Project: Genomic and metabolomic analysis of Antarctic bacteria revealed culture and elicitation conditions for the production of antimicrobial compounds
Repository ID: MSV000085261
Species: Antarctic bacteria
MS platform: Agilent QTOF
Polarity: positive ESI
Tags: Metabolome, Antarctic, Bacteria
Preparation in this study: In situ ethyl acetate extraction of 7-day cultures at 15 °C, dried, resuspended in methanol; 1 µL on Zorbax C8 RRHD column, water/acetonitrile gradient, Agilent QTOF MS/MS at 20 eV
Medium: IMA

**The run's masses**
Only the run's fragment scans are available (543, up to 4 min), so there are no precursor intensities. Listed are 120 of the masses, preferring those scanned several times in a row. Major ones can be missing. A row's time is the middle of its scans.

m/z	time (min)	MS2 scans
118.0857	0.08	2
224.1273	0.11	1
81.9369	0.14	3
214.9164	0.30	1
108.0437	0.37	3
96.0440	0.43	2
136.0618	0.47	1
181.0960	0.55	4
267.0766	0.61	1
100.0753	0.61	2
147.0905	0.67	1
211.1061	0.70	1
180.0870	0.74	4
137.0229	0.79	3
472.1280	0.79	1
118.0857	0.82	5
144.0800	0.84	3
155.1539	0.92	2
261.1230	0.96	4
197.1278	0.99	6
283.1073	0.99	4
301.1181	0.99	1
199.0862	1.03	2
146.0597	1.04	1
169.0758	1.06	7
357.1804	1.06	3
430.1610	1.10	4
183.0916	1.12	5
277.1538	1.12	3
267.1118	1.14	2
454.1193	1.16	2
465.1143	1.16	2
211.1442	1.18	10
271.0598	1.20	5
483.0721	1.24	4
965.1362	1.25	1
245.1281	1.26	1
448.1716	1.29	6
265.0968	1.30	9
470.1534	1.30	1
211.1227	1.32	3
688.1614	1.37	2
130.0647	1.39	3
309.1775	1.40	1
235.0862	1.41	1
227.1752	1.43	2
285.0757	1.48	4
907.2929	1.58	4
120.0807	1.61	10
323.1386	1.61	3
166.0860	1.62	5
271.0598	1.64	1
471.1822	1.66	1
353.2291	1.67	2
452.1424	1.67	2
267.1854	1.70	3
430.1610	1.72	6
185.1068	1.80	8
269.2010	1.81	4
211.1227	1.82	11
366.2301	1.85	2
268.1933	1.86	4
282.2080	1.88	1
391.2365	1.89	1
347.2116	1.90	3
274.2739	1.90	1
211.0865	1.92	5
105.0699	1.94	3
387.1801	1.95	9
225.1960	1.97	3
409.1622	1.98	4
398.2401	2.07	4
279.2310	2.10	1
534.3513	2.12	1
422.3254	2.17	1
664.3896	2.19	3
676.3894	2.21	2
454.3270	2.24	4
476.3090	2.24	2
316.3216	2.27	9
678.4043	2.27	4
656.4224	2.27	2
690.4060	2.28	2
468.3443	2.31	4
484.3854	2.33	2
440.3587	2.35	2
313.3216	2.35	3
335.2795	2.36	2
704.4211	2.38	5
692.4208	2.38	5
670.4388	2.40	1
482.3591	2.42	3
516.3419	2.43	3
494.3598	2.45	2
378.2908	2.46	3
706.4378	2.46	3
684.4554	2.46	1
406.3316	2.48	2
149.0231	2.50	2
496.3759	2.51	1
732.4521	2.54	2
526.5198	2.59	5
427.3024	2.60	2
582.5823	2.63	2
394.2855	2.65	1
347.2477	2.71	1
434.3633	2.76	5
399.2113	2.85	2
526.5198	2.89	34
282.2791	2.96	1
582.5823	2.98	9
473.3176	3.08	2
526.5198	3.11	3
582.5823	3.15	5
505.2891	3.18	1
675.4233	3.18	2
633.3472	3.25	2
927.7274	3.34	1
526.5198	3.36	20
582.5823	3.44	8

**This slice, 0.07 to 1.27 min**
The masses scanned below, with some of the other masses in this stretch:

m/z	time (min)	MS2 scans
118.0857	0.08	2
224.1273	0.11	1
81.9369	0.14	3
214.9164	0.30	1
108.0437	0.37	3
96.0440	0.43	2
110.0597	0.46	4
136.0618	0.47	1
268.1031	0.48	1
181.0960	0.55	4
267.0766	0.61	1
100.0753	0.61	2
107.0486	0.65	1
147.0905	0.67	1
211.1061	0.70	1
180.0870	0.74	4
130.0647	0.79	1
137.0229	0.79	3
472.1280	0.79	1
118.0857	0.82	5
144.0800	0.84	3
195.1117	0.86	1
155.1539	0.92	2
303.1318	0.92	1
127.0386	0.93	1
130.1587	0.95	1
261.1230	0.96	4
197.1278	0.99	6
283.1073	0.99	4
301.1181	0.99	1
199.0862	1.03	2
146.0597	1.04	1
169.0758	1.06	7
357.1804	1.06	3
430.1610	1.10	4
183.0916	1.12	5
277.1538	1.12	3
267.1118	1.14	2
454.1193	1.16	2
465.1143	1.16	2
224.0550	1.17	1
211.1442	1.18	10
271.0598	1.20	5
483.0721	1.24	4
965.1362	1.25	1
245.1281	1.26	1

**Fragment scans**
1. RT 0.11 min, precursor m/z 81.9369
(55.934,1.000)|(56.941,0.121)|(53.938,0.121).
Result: Reads as inorganic or metal-containing ion.

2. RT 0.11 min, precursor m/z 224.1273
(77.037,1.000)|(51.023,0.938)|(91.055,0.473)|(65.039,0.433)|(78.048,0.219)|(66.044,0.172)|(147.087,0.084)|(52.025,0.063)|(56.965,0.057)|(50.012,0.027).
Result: Ion formula C12H18NO3+; adduct and structure open. This scan alone may not settle the call.
Peaks:
m/z 51.023 C4H3+
m/z 65.039 C5H5+
m/z 77.037 C6H5+
m/z 91.055 C7H7+

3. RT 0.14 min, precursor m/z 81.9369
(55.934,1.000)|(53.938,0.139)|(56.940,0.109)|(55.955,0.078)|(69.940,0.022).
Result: Reads as inorganic or metal-containing ion.

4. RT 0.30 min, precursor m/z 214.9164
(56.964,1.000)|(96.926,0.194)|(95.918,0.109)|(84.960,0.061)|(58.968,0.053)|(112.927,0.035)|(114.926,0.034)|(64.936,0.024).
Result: Reads as inorganic or metal-containing ion.

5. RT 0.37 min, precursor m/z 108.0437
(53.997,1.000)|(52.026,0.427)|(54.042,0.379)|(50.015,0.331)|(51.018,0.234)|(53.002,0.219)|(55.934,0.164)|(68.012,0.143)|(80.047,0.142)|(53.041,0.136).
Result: Likely formula C6H5NO ([M+H]+, ion C6H6NO+).
Candidates for C6H5NO [M+H]+, with the chance of each:
Nitrosobenzene, O=Nc1ccccc1 (0.36)
Pyridine-3-carbaldehyde, O=Cc1cccnc1 (0.15)
Pyridine-2-carbaldehyde, O=Cc1ccccn1 (0.08)
none of these (0.41)
Peaks:
m/z 53.002 C3HO+ (C3H5N lost)
m/z 53.997 C2NO+ (C4H6 lost)
m/z 68.012 C3H2NO+ (C3H4 lost)

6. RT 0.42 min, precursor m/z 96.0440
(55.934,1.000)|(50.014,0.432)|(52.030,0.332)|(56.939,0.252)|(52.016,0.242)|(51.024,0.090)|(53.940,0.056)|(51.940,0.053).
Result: Tentative composition C5H6NO+. Much of the strong signal is not assigned to this ion.

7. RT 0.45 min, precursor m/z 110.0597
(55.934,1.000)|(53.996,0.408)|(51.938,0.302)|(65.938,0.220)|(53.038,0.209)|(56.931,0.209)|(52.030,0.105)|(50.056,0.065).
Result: Likely formula C6H7NO ([M+H]+, ion C6H8NO+). Much of the strong signal is not assigned to this ion.

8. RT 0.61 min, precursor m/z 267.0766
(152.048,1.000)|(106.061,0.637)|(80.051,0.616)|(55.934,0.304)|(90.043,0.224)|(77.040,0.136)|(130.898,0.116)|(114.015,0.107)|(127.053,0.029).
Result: Tentative composition C15H11N2O3+. This scan alone may not settle the call.

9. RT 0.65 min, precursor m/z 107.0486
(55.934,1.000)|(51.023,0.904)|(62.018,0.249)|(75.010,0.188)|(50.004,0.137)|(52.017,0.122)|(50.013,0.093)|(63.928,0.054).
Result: Tentative composition C7H7O+. Much of the strong signal is not assigned to this ion.

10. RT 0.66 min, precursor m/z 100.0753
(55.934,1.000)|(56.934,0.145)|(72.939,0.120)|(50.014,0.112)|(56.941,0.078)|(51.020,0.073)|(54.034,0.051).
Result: Tentative composition C5H10NO+. Much of the strong signal is not assigned to this ion.

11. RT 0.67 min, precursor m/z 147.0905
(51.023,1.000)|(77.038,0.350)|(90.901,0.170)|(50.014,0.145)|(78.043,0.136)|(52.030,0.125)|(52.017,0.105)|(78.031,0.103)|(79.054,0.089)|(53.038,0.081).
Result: Likely formula C9H10N2 ([M+H]+, ion C9H11N2+).
Candidates for C9H10N2 [M+H]+, with the chance of each:
Dimethylbenzimidazole, Cc1cc2nc[nH]c2cc1C (0.12)
none of these (0.88)
Peaks:
m/z 51.023 C4H3+ (C5H8N2 lost)
m/z 52.017 C3H2N+ (C6H9N lost)
m/z 53.038 C4H5+ (C5H6N2 lost)
m/z 77.038 C6H5+ (C3H6N2 lost)
m/z 79.054 C6H7+ (C3H4N2 lost)

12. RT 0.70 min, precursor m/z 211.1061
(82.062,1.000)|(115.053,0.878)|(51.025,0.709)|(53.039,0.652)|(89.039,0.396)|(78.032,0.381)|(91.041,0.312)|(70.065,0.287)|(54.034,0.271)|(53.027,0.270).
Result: Tentative composition C10H15N2O3+. This scan alone may not settle the call.
Peaks:
m/z 53.039 C4H5+
m/z 54.034 C3H4N+
m/z 70.065 C4H8N+
m/z 78.032 C5H4N+
m/z 89.039 C7H5+
m/z 115.053 C9H7+

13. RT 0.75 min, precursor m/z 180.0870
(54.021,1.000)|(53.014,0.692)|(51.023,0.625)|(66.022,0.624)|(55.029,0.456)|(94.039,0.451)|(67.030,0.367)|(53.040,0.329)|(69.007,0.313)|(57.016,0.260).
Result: Likely formula C7H9N5O ([M+H]+, ion C7H10N5O+).
Candidates, with the chance of each:
7-Ethyl-guanine, CC[n+]1c[nH]c2nc(N)[nH]c(=O)c21 as [M+H]+ (0.11)
CN(C)c1nc2nc[nH]c2c(=O)[nH]1 as [M+H]+ (0.10)
N2-Ethyl-guanine, CCNc1nc2nc[nH]c2c(=O)[nH]1 as [M+H]+ (0.03)
2-amino-9-ethyl-1,7-dihydropurin-9-ium-6-one, CC[n+]1c[nH]c2c(=O)[nH]c(N)nc21 as [M+H]+ (0.03)
none of these (0.73)
Peaks:
m/z 51.023 C4H3+
m/z 53.014 C2HN2+
m/z 55.029 C2H3N2+
m/z 67.030 C3H3N2+
m/z 69.007 C2HN2O+
m/z 94.039 C4H4N3+ (C3H6N2O lost)

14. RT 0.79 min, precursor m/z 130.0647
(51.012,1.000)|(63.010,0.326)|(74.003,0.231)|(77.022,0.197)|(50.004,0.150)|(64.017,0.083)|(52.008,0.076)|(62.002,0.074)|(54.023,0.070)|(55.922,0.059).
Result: Tentative composition C9H8N+. Much of the strong signal is not assigned to this ion.

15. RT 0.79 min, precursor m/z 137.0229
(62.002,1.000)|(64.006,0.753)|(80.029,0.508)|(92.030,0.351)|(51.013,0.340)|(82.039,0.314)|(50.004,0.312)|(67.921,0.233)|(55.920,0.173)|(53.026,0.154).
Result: Ion formula C7H5O3+; adduct and structure open. This scan alone may not settle the call. Much of the strong signal is not assigned to this ion.

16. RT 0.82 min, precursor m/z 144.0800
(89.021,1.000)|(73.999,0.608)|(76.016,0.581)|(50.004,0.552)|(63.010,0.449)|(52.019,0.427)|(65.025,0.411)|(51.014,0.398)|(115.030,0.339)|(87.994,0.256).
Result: Ion formula C10H10N+; adduct and structure open. This scan alone may not settle the call. Much of the strong signal is not assigned to this ion.

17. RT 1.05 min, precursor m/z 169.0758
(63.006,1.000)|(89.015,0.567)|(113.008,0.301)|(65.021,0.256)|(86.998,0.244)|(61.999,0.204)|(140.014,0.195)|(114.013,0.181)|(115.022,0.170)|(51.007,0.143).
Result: Ion formula C11H9N2+; adduct and structure open. This scan alone may not settle the call. Much of the strong signal is not assigned to this ion.

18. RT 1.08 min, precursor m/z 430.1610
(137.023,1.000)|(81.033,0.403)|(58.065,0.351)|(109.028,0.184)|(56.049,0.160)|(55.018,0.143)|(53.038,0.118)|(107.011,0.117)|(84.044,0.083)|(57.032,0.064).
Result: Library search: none. Candidate ion formulas, none certain: C21H24N3O7+, score 0.13. Low-mass fragments fit 58.065 C3H8N+, 56.049 C3H6N+, 55.018 C3H3O+.

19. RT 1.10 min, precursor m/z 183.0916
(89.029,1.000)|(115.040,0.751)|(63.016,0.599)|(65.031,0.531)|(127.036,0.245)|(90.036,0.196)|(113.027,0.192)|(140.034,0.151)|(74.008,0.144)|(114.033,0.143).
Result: Tentative composition C12H11N2+. This scan alone may not settle the call. Much of the strong signal is not assigned to this ion.

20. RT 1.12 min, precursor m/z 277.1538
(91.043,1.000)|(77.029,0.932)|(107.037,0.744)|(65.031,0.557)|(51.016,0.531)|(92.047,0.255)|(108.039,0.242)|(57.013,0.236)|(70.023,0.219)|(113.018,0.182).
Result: Ion formula C15H21N2O3+; adduct and structure open. This scan alone may not settle the call. Much of the strong signal is not assigned to this ion.

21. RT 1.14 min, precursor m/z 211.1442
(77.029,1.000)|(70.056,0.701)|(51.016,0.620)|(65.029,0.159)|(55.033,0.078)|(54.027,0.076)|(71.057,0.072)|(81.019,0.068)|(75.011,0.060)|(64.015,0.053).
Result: Tentative composition C11H19N2O2+. This scan alone may not settle the call. Much of the strong signal is not assigned to this ion.

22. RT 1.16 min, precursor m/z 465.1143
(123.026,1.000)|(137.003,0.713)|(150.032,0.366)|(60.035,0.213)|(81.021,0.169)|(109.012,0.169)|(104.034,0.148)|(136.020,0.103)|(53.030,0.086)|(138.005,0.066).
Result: Tentative composition C20H21N2O11+. This scan alone may not settle the call. Much of the strong signal is not assigned to this ion.

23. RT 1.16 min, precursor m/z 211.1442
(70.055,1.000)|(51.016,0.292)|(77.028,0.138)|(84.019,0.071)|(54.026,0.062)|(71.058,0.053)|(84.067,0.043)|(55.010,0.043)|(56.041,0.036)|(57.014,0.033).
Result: Tentative composition C11H19N2O2+. This scan alone may not settle the call. Much of the strong signal is not assigned to this ion.

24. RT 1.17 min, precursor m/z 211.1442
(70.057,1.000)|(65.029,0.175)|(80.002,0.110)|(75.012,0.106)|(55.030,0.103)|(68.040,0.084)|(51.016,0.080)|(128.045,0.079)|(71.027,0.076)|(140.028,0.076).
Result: Tentative composition C11H19N2O2+. This scan alone may not settle the call. Much of the strong signal is not assigned to this ion.

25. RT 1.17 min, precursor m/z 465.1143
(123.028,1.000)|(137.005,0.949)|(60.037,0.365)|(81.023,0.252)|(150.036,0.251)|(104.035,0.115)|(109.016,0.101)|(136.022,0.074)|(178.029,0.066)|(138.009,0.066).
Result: Tentative composition C20H21N2O11+. This scan alone may not settle the call. Much of the strong signal is not assigned to this ion.

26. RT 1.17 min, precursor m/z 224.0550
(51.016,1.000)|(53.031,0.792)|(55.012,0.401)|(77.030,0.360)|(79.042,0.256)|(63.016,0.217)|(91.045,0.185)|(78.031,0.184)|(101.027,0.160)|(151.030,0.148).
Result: Ion formula C10H10NO5+; adduct and structure open. This scan alone may not settle the call. Much of the strong signal is not assigned to this ion.

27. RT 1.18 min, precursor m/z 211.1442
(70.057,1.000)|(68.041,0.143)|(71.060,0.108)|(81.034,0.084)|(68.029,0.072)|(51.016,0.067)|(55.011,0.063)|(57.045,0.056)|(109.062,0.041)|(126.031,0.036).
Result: Tentative composition C11H19N2O2+. This scan alone may not settle the call. Much of the strong signal is not assigned to this ion.

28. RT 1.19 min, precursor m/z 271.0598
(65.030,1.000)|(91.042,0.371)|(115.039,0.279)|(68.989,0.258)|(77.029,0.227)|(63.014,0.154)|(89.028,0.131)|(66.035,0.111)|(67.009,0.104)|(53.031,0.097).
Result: Ion formula C15H11O5+; adduct and structure open. This scan alone may not settle the call. Much of the strong signal is not assigned to this ion.

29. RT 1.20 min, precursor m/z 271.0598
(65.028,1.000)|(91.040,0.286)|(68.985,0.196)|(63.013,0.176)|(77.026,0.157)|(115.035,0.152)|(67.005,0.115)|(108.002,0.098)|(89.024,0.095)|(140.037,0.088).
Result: Ion formula C15H11O5+; adduct and structure open. This scan alone may not settle the call. Much of the strong signal is not assigned to this ion.

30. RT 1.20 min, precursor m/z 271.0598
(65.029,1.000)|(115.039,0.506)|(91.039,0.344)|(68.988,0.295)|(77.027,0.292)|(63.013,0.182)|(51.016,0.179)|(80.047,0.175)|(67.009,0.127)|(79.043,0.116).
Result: Ion formula C15H11O5+; adduct and structure open. This scan alone may not settle the call. Much of the strong signal is not assigned to this ion.

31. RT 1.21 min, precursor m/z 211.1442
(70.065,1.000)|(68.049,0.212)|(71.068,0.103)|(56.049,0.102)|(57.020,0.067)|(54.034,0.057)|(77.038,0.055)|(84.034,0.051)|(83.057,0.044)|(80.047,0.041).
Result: [M+H]+ of C11H18N2O2; a weak lead is Cyclo(proline-leucine), CC(C)CC1NC(=O)C2CCCN2C1=O or something close to it. Likely class: Carboxylic acids and derivatives.
Peaks:
m/z 54.034 C3H4N+
m/z 56.049 C3H6N+
m/z 68.049 C4H6N+
m/z 70.065 C4H8N+
m/z 77.038 C6H5+

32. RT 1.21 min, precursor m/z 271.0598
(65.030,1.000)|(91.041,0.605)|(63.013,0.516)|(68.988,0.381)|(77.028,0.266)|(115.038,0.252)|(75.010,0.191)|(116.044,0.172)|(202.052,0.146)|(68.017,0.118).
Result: Ion formula C15H11O5+; adduct and structure open. This scan alone may not settle the call. Much of the strong signal is not assigned to this ion.

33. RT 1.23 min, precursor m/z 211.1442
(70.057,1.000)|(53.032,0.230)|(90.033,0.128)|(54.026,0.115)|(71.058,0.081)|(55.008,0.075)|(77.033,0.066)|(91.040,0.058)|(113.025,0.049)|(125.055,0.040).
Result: Tentative composition C11H19N2O2+. This scan alone may not settle the call. Much of the strong signal is not assigned to this ion.

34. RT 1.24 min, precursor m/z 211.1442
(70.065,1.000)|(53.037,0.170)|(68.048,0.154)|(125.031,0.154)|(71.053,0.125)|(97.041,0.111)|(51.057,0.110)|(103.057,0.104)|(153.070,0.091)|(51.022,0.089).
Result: [M+H]+ of C11H18N2O2; a weak lead is Cyclo(proline-leucine), CC(C)CC1NC(=O)C2CCCN2C1=O or something close to it. Likely class: Carboxylic acids and derivatives.
Peaks:
m/z 51.022 C4H3+
m/z 53.037 C4H5+
m/z 68.048 C4H6N+
m/z 70.065 C4H8N+
m/z 97.041 C4H5N2O+

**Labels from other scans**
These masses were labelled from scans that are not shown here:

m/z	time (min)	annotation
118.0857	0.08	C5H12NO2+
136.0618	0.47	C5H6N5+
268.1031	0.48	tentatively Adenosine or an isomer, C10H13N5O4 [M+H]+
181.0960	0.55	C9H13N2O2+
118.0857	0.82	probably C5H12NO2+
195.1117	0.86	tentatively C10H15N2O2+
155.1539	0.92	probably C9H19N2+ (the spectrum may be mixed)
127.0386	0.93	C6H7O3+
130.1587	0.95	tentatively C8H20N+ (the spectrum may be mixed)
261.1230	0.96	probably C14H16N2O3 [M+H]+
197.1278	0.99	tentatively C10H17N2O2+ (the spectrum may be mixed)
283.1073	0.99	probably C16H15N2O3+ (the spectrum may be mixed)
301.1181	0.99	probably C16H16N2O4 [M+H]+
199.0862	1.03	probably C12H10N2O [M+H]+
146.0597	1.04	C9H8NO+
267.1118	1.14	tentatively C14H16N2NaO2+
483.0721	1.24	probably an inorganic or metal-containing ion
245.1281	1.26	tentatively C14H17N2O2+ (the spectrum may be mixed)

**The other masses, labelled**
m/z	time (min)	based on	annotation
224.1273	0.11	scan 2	probably C12H18NO3+
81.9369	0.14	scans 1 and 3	probably an inorganic or metal-containing ion
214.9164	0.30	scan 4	probably an inorganic or metal-containing ion
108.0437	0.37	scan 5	probably C6H5NO [M+H]+
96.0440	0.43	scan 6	tentatively C5H6NO+ (the spectrum may be mixed)
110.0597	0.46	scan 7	probably C6H7NO [M+H]+ (the spectrum may be mixed)
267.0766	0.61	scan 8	tentatively C15H11N2O3+
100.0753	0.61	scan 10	tentatively C5H10NO+ (the spectrum may be mixed)
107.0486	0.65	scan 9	tentatively C7H7O+ (the spectrum may be mixed)
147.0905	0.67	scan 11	probably C9H10N2 [M+H]+
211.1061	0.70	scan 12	tentatively C10H15N2O3+
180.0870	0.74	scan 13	probably C7H9N5O [M+H]+
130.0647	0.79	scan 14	tentatively C9H8N+ (the spectrum may be mixed)
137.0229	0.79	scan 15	probably C7H5O3+ (the spectrum may be mixed)
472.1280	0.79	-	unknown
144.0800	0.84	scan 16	probably C10H10N+ (the spectrum may be mixed)
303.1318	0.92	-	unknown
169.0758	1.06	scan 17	probably C11H9N2+ (the spectrum may be mixed)
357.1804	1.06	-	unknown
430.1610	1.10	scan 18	unknown
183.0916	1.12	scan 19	tentatively C12H11N2+ (the spectrum may be mixed)
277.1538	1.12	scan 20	probably C15H21N2O3+ (the spectrum may be mixed)
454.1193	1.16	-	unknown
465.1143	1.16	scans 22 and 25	tentatively C20H21N2O11+ (the spectrum may be mixed)
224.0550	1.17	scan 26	probably C10H10NO5+ (the spectrum may be mixed)
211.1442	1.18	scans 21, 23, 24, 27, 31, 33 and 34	tentatively Cyclo(proline-leucine) or an isomer, C11H18N2O2 [M+H]+
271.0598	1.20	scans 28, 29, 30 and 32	probably C15H11O5+ (the spectrum may be mixed)
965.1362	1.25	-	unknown